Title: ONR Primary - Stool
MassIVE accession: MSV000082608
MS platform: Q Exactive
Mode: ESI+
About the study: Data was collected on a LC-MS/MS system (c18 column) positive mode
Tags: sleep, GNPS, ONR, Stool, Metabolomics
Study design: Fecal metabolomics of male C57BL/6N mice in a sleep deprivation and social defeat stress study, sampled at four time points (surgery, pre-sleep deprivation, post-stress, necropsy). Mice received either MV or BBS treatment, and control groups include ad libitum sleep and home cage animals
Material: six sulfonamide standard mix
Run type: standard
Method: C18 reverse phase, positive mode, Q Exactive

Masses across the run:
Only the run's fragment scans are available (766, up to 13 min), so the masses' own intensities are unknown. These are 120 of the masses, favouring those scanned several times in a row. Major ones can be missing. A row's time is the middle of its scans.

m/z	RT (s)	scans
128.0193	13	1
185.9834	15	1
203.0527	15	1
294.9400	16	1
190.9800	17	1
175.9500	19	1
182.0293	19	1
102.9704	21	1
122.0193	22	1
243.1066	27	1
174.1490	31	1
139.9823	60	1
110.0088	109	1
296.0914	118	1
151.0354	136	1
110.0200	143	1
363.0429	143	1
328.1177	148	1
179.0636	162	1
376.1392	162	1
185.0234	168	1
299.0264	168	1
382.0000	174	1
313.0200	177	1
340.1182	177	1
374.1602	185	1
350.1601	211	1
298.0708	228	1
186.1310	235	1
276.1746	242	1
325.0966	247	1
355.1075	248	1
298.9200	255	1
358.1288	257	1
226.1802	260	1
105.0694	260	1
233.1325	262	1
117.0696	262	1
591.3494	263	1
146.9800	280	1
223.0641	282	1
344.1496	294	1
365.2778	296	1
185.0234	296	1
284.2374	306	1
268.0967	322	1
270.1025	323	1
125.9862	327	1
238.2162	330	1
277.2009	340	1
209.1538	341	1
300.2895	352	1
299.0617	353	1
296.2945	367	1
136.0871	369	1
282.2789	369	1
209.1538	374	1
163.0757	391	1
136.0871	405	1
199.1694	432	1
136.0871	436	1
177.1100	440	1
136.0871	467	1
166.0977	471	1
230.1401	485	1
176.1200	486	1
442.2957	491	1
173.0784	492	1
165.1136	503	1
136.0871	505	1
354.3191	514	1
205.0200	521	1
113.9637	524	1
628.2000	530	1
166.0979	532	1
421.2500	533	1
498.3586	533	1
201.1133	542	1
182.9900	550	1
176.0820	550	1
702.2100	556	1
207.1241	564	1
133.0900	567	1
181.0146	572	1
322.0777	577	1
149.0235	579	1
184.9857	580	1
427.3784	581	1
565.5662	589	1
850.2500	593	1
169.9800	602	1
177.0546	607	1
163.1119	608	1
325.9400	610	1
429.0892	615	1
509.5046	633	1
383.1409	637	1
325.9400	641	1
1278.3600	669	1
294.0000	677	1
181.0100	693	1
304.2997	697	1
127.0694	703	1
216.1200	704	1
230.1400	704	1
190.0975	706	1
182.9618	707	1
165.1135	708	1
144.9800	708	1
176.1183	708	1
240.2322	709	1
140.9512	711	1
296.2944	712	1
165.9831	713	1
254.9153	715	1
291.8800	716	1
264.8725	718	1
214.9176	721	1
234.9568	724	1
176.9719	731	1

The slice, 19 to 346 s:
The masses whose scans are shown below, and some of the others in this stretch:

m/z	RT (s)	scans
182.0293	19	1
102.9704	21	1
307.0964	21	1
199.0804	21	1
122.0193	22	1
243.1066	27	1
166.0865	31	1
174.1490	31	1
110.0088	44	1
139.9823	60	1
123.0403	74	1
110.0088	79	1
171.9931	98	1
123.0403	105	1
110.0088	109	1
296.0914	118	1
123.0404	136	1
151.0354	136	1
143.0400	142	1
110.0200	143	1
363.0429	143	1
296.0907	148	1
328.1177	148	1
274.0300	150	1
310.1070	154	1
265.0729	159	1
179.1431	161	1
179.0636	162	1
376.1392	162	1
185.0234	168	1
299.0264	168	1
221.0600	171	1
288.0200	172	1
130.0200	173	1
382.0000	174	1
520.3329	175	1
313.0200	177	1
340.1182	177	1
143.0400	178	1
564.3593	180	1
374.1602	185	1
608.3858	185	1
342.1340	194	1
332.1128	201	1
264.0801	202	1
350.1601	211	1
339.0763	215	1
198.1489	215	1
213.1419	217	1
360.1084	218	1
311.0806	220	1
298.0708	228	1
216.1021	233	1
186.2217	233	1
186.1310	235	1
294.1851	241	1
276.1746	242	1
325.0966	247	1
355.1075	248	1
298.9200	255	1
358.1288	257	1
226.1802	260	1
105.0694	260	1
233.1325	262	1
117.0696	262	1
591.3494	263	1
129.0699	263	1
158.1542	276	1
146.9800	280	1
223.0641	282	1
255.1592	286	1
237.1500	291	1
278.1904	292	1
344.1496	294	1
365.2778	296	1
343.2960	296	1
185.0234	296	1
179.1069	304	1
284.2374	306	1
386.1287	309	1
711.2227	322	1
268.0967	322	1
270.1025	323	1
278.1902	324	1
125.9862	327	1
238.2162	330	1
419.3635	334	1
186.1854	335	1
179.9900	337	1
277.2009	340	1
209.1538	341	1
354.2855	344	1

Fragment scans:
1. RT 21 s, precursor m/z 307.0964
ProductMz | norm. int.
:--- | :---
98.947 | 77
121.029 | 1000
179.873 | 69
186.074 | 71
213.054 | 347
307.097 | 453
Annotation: Likely formula C19H14O4 ([M+H]+, ion C19H15O4+).
Fragment ions: 121.029 C7H5O2+ | 213.054 C13H9O3+ | 307.097 C19H15O4+ (precursor)
Structure candidates for C19H14O4 [M+H]+, most likely first: 0.43 Cc1ccc2occ(C=CC(=O)c3ccccc3O)c(=O)c2c1 | 0.06 O=C(c1ccc(O)cc1)c1ccc(O)c(-c2ccc(O)cc2)c1 | 0.03 O=C(c1ccc(O)cc1)c1ccc(O)cc1-c1ccc(O)cc1 | 0.48 other

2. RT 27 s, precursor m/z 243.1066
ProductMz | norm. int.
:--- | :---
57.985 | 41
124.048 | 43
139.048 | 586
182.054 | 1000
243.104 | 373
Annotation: Likely formula C7H16N4O4 ([M+Na]+, ion C7H16N4NaO4+). Likely class: Organic carbonic acids and derivatives.
Fragment ions: 124.048 C3H7N3NaO+ | 139.048 C4H8N2NaO2+ | 182.054 C5H9N3NaO3+ | 243.104 C7H16N4NaO4+ (precursor)

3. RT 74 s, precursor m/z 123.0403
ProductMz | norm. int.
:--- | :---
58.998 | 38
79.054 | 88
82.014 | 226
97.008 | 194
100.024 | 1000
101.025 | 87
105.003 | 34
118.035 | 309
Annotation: Likely magnesium adduct ion: MgC4H7N2O+.

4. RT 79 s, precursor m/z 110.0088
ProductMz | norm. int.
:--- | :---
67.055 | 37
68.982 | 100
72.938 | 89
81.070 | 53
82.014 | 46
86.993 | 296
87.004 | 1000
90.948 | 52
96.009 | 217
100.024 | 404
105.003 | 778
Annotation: Likely magnesium adduct ion: MgC3H4NO2+.

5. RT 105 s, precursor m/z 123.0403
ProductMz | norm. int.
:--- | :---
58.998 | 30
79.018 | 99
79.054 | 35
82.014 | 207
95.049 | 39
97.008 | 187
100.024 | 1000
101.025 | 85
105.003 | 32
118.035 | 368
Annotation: Likely magnesium adduct ion: MgC4H7N2O+.

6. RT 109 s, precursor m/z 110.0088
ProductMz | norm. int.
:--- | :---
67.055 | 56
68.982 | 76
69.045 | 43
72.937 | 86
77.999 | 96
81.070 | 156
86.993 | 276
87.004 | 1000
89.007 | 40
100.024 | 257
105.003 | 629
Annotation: Likely magnesium adduct ion: MgC3H4NO2+.

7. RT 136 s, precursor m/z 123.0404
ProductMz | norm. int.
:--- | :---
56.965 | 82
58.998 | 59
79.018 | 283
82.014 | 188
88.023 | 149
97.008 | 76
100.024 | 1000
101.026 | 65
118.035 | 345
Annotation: Likely magnesium adduct ion: MgC4H7N2O+.

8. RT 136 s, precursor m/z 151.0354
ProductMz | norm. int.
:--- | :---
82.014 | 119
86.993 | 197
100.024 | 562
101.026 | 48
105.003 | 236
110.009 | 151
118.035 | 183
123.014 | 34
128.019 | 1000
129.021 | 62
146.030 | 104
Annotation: Likely magnesium adduct ion: MgC5H7N2O2+.

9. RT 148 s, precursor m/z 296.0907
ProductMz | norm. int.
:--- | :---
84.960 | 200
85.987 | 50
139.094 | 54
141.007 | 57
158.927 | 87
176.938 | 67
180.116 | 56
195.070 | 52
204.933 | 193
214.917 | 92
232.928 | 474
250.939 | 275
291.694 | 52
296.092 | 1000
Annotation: Reads as inorganic or metal-containing ion.

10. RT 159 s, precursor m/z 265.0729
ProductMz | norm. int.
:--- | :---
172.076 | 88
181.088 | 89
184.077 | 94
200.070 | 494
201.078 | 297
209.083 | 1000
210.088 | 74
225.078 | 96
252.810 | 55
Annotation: Ranked ion formulas (unconfirmed): C13H14ClN2O2+, score 0.47.

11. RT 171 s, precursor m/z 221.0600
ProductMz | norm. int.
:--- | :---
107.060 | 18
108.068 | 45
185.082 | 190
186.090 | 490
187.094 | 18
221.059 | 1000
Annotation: Best ion formula, uncertain: C10H10ClN4+. A better scan would help confirm this.
Fragment ions: 185.082 C10H9N4+ | 186.090 C10H10N4+• | 221.059 C10H10ClN4+ (precursor)
Structure candidates for C10H9ClN4 [M+H]+, most likely first: 0.18 4-N-(6-chloropyridazin-3-yl)benzene-1,4-diamine, Nc1ccc(Nc2ccc(Cl)nn2)cc1 | 0.03 4-N-(5-chloropyrimidin-2-yl)benzene-1,4-diamine, Nc1ccc(Nc2ncc(Cl)cn2)cc1 | 0.79 other

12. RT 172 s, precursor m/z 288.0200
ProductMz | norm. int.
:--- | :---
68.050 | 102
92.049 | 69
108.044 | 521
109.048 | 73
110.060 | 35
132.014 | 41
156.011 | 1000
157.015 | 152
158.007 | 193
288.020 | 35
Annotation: Tentatively Cc1onc(NS(=O)(=O)c2ccc(N)cc2)c1Cl (C10H10ClN3O3S, [M+H]+).
Fragment ions: 68.050 C4H6N+ | 92.049 C6H6N+ | 108.044 C6H6NO+ | 156.011 C6H6NO2S+ | 288.020 C10H11ClN3O3S+ (precursor)
Structure candidates for C10H10ClN3O3S [M+H]+, most likely first: 0.67 Cc1onc(NS(=O)(=O)c2ccc(N)cc2)c1Cl | 0.33 other

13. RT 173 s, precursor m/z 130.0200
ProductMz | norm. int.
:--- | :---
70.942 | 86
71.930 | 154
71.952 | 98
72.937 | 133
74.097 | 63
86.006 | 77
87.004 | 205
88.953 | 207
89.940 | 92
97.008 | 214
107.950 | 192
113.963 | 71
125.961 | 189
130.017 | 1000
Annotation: No confident match or formula.

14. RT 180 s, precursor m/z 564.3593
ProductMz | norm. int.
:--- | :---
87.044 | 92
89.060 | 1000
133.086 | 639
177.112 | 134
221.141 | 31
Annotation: C24H50O13, [M+NH4]+: dodecaethylene glycol or an isomer (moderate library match). C(COCCOCCOCCOCCOCCOCCOCCO)OCCOCCOCCOCCO.
Fragment ions: 87.044 C4H7O2+ | 89.060 C4H9O2+ | 133.086 C6H13O3+ | 177.112 C8H17O4+

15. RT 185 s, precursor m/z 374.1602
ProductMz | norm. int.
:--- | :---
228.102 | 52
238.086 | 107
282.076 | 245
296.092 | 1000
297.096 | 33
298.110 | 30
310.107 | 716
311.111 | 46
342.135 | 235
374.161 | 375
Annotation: Likely formula C20H23NO6 ([M+H]+, ion C20H24NO6+).
Fragment ions: 228.102 C14H14NO2+ | 238.086 C15H12NO2+ | 296.092 C17H14NO4+ | 310.107 C18H16NO4+ | 342.135 C19H20NO5+ | 374.161 C20H24NO6+ (precursor)

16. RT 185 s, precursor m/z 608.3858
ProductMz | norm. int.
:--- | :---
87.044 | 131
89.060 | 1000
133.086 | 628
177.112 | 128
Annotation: Best structure, with high confidence: HO-PEG13-OH, OCCOCCOCCOCCOCCOCCOCCOCCOCCOCCOCCOCCOCCO (C26H54O14, [M+NH4]+). Likely class: Organooxygen compounds.
Fragment ions: 87.044 C4H7O2+ | 89.060 C4H9O2+ from *CCOCCO | 133.086 C6H13O3+ from *CCOCCOCCO | 177.112 C8H17O4+ from *CCOCCOCCOCCO
Structure candidates for C26H54O14 [M+NH4]+, most likely first: 0.96 HO-PEG13-OH, OCCOCCOCCOCCOCCOCCOCCOCCOCCOCCOCCOCCOCCO | 0.04 other

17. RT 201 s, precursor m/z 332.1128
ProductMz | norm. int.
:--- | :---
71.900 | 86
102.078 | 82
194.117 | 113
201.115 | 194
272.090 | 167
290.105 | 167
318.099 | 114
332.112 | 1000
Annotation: Best ion formula, uncertain: C17H18NO6+. A better scan would help confirm this.

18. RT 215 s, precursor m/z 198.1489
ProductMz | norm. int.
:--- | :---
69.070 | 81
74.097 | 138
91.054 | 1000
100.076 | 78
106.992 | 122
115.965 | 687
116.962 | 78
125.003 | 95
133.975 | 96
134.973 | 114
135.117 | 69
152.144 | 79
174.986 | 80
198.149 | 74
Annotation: The ion is C11H20NO2+.
Fragment ions: 69.070 C5H9+ | 91.054 C7H7+ | 135.117 C10H15+ | 152.144 C10H18N+ | 198.149 C11H20NO2+ (precursor)

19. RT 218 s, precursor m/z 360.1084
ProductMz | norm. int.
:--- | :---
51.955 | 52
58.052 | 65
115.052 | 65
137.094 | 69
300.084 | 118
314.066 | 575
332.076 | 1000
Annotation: Likely formula C18H17NO7 ([M+H]+, ion C18H18NO7+).
Fragment ions: 314.066 C16H12NO6+ | 332.076 C16H14NO7+

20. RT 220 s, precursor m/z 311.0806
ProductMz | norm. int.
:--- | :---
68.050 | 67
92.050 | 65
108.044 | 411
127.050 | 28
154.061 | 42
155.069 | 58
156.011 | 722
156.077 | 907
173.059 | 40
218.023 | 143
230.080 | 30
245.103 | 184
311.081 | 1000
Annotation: Putatively Sulfadimethoxine (C12H14N4O4S, [M+H]+): COc1cc(NS(=O)(=O)c2ccc(N)cc2)nc(OC)n1.
Fragment ions: 92.050 C6H6N+ from *c1ccc(N)cc1 | 108.044 C6H6NO+ | 127.050 C5H7N2O2+ | 154.061 C6H8N3O2+ from *Nc1cc(OC)nc(OC)n1 | 156.011 C6H6NO2S+ from *S(=O)(=O)c1ccc(N)cc1 | 156.077 C6H10N3O2+ from *Nc1cc(OC)nc(OC)n1 | 218.023 C6H8N3O4S+ from *S(=O)(=O)Nc1cc(OC)nc(OC)n1 | 245.103 C12H13N4O2+ | 311.081 C12H15N4O4S+ (precursor)

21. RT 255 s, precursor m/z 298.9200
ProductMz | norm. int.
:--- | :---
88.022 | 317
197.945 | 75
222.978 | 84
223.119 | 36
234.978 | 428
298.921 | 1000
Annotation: Reads as inorganic or metal-containing ion. A better scan would help confirm this.

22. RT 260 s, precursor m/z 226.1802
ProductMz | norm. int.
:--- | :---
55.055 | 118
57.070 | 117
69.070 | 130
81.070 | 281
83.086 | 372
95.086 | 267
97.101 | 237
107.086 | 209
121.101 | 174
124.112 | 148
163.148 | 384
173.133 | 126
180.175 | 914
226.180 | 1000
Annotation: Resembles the [M+H-H2O]+ spectrum of FA 13:1;O2 (m/z 227.1642); the precursor differs by +HN -O. That gives C13H24NO2+. Reads as O replaced by NH (such as acid to amide). The scaffold is a hypothesis.
Fragment ions: 55.055 C4H7+ | 57.070 C4H9+ | 69.070 C5H9+ | 81.070 C6H9+ | 83.086 C6H11+ | 95.086 C7H11+ | 97.101 C7H13+ | 107.086 C8H11+ | 121.101 C9H13+ | 124.112 C8H14N+ | 163.148 C12H19+ | 180.175 C12H22N+ | 226.180 C13H24NO2+ (precursor)

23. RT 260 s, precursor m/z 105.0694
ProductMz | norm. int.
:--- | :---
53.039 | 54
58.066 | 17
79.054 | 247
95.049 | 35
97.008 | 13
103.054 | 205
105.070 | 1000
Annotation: The ion is C8H9+.
Fragment ions: 53.039 C4H5+ | 79.054 C6H7+ | 105.070 C8H9+ (precursor)

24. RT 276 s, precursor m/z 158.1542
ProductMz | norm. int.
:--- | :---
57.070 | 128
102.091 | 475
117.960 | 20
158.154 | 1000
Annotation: Likely formula C9H19NO ([M+H]+, ion C9H20NO+).
Fragment ions: 57.070 C4H9+ | 102.091 C5H12NO+ | 158.154 C9H20NO+ (precursor)

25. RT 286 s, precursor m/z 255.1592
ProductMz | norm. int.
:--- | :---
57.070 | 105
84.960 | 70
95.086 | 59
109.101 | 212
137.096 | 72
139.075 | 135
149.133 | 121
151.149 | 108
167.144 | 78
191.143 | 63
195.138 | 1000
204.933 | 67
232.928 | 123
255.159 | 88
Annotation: Likely formula C14H22O4 ([M+H]+, ion C14H23O4+).
Fragment ions: 57.070 C4H9+ | 95.086 C7H11+ | 109.101 C8H13+ | 137.096 C9H13O+ | 139.075 C8H11O2+ | 149.133 C11H17+ | 151.149 C11H19+ | 167.144 C11H19O+ | 191.143 C13H19O+ | 195.138 C12H19O2+ | 255.159 C14H23O4+ (precursor)

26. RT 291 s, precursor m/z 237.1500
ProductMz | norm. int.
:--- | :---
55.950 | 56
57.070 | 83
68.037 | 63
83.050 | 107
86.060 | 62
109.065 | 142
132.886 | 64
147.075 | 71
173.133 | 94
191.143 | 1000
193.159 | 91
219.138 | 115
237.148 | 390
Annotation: Likely formula C14H20O3 ([M+H]+, ion C14H21O3+).
Fragment ions: 57.070 C4H9+ | 83.050 C5H7O+ | 109.065 C7H9O+ | 173.133 C13H17+ | 191.143 C13H19O+ | 193.159 C13H21O+ | 219.138 C14H19O2+ | 237.148 C14H21O3+ (precursor)

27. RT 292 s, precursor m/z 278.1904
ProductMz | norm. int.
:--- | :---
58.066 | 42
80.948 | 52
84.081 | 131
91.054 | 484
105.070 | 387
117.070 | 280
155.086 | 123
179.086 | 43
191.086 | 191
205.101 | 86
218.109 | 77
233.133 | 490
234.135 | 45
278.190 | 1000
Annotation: Amitriptyline, C20H23N, [M+H]+, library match (level 2). SMILES CN(C)CCC=C1c2ccccc2CCc2ccccc21 Stereochemistry is not determined.
Fragment ions: 58.066 C3H8N+ dimethyliminium | 84.081 C5H10N+ | 91.054 C7H7+ benzyl/tropylium | 105.070 C8H9+ | 117.070 C9H9+ | 155.086 C12H11+ | 179.086 C14H11+ | 191.086 C15H11+ | 205.101 C16H13+ from *C=C1c2ccccc2CCc2ccccc21 | 218.109 C17H14+• | 233.133 C18H17+ | 278.190 C20H24N+ (precursor)

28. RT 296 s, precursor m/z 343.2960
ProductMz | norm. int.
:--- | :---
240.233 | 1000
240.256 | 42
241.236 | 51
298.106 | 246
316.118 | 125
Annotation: The ion is C19H39N2O3+.
Fragment ions: 240.233 C15H30NO+

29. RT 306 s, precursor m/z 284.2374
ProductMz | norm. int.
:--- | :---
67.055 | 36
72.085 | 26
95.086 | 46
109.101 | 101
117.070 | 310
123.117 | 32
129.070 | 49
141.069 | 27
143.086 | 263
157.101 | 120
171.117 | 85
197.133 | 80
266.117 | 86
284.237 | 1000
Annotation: The ion is C20H30N+.
Fragment ions: 67.055 C5H7+ | 95.086 C7H11+ | 109.101 C8H13+ | 117.070 C9H9+ | 123.117 C9H15+ | 129.070 C10H9+ | 141.069 C11H9+ | 143.086 C11H11+ | 157.101 C12H13+ | 171.117 C13H15+ | 197.133 C15H17+ | 284.237 C20H30N+ (precursor)

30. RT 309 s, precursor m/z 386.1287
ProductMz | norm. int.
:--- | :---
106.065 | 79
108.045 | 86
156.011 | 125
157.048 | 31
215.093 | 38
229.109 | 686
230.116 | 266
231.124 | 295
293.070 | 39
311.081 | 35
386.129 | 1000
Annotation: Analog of Sulfapyrazole (Cc1cc(NS(=O)(=O)c2ccc(N)cc2)n(-c2ccccc2)n1); mass difference +57.0215, +C2H3NO. Likely C18H19N5O3S, observed as [M+H]+. The formula is firmer than the structure.
Fragment ions: 106.065 C7H8N+ | 108.045 C6H6NO+ | 156.011 C6H6NO2S+ | 215.093 C11H11N4O+ | 229.109 C12H13N4O+ | 230.116 C12H14N4O+• | 231.124 C12H15N4O+ | 293.070 C12H13N4O3S+ | 386.129 C18H20N5O3S+ (precursor)

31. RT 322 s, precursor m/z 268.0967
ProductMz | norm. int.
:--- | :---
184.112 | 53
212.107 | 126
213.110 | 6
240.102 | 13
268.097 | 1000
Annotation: The ion is C16H14NO3+.
Fragment ions: 184.112 C13H14N+ | 212.107 C14H14NO+ | 240.102 C15H14NO2+ | 268.097 C16H14NO3+ (precursor)

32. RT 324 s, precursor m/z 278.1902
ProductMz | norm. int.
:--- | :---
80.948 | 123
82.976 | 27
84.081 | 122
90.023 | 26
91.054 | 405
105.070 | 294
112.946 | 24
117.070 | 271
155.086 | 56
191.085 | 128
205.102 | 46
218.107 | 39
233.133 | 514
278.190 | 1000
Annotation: The ion is C20H24N+.
Fragment ions: 84.081 C5H10N+ | 91.054 C7H7+ | 105.070 C8H9+ | 117.070 C9H9+ | 155.086 C12H11+ | 191.085 C15H11+ | 205.102 C16H13+ | 233.133 C18H17+ | 278.190 C20H24N+ (precursor)

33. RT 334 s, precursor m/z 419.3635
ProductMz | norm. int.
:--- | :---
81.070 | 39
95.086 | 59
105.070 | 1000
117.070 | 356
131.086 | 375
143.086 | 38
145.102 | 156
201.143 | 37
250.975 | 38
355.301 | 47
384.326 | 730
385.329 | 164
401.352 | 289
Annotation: Likely formula C26H46N2O2 ([M+H]+, ion C26H47N2O2+).
Fragment ions: 95.086 C7H11+ | 105.070 C8H9+ | 117.070 C9H9+ | 131.086 C10H11+ | 145.102 C11H13+ | 355.301 C25H39O+ | 384.326 C26H42NO+ | 401.352 C26H45N2O+

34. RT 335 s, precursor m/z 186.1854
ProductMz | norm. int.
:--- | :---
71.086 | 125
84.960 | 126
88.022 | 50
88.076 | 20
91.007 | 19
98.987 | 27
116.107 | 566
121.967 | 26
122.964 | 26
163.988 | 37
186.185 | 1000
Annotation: Likely formula C11H23NO ([M+H]+, ion C11H24NO+).
Fragment ions: 71.086 C5H11+ | 116.107 C6H14NO+ | 186.185 C11H24NO+ (precursor)
Structure candidates for C11H23NO [M+H]+, most likely first: 0.12 CCC(C)CNC(=O)C(C)C(C)C (in silico) | 0.08 N-[(2S)-2-methylbutyl]hexanamide, CCCCCC(=O)NCC(C)CC | 0.08 3-methyl-N-(2-methylbutyl)pentanamide, CCC(C)CNC(=O)CC(C)CC | 0.07 N-pentylhexanamide, CCCCCNC(=O)CCCCC | 0.65 other

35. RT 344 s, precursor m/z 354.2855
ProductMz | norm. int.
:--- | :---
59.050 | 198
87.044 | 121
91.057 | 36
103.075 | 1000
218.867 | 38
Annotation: Likely formula C17H36O6 ([M+NH4]+, ion C17H40NO6+). Likely class: Organooxygen compounds.
Fragment ions: 59.050 C3H7O+ | 87.044 C4H7O2+ | 103.075 C5H11O2+
Structure candidates for C17H36O6 [M+NH4]+, most likely first: 0.42 CCCCOCCOCCOCOCCOCCOCCCC | 0.58 other

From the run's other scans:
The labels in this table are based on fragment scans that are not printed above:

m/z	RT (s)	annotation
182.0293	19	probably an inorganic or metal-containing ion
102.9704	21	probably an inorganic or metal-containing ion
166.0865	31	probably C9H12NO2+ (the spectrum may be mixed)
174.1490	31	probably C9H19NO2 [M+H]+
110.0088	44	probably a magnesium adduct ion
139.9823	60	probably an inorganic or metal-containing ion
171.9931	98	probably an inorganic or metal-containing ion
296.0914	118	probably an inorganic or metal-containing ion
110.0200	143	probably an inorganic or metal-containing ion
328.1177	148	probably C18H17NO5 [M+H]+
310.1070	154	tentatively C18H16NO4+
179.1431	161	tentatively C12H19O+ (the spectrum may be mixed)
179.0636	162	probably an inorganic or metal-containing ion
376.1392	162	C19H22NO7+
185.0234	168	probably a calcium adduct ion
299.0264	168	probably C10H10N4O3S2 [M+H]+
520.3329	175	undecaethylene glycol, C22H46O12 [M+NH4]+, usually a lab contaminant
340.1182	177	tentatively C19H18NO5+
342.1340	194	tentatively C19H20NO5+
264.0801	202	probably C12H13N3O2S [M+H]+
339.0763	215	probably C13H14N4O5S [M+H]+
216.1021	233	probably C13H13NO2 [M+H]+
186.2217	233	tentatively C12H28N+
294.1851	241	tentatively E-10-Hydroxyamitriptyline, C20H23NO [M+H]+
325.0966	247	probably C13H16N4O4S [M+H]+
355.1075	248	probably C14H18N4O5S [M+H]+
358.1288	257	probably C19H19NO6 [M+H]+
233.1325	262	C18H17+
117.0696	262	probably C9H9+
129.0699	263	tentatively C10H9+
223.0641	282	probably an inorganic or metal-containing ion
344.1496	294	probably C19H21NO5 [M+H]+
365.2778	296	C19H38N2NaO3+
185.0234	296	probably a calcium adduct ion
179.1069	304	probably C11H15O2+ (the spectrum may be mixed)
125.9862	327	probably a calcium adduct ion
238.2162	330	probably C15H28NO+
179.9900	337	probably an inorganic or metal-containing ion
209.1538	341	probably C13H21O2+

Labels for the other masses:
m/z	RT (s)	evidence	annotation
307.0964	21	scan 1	probably C19H14O4 [M+H]+
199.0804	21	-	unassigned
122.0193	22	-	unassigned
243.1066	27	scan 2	probably C7H16N4O4 [M+Na]+
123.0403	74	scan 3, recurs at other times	probably a magnesium adduct ion (perhaps background, or a peak's tail)
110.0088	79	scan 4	probably a magnesium adduct ion
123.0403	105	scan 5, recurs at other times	probably a magnesium adduct ion (perhaps background, or a peak's tail)
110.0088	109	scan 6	probably a magnesium adduct ion
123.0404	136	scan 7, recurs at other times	probably a magnesium adduct ion (perhaps background, or a peak's tail)
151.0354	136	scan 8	probably a magnesium adduct ion
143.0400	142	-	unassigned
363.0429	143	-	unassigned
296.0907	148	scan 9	probably an inorganic or metal-containing ion
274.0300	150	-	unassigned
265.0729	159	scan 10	unassigned
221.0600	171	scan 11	tentatively C10H10ClN4+
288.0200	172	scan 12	tentatively Cc1onc(NS(=O)(=O)c2ccc(N)cc2)c1Cl, C10H10ClN3O3S [M+H]+, often an added standard
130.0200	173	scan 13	unassigned
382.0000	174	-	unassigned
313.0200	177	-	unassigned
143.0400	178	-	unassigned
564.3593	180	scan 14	tentatively dodecaethylene glycol or an isomer, C24H50O13 [M+NH4]+, usually a lab contaminant
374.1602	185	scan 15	probably C20H23NO6 [M+H]+
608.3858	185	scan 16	HO-PEG13-OH, C26H54O14 [M+NH4]+, usually a lab contaminant
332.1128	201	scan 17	tentatively C17H18NO6+
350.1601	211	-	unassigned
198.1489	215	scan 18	C11H20NO2+
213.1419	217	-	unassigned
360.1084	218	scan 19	probably C18H17NO7 [M+H]+
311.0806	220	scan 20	putatively Sulfadimethoxine, C12H14N4O4S [M+H]+, often an added standard
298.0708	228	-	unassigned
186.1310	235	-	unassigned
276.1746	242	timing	probably [M+H-H2O]+ of the molecule that gives 294.1851 (tentatively E-10-Hydroxyamitriptyline)
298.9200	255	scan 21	probably an inorganic or metal-containing ion
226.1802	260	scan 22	C13H24NO2+
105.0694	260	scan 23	C8H9+
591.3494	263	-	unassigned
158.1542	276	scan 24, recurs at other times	probably C9H19NO [M+H]+ (perhaps background, or a peak's tail)
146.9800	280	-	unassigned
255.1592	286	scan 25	probably C14H22O4 [M+H]+
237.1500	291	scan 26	probably C14H20O3 [M+H]+
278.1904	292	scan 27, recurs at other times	putatively Amitriptyline, C20H23N [M+H]+ (perhaps background, or a peak's tail)
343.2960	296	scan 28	C19H39N2O3+
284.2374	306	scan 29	C20H30N+
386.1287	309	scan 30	probably C18H19N5O3S [M+H]+
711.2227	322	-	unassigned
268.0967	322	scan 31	C16H14NO3+
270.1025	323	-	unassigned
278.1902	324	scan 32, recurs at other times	C20H24N+ (perhaps background, or a peak's tail)
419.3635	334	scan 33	probably C26H46N2O2 [M+H]+
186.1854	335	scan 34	probably C11H23NO [M+H]+
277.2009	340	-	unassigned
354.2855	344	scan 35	probably C17H36O6 [M+NH4]+

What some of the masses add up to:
- At 241 s, 2 masses probably come from one molecule, tentatively E-10-Hydroxyamitriptyline (C20H23NO): 294.1851 [M+H]+ and 276.1746 [M+H-H2O]+.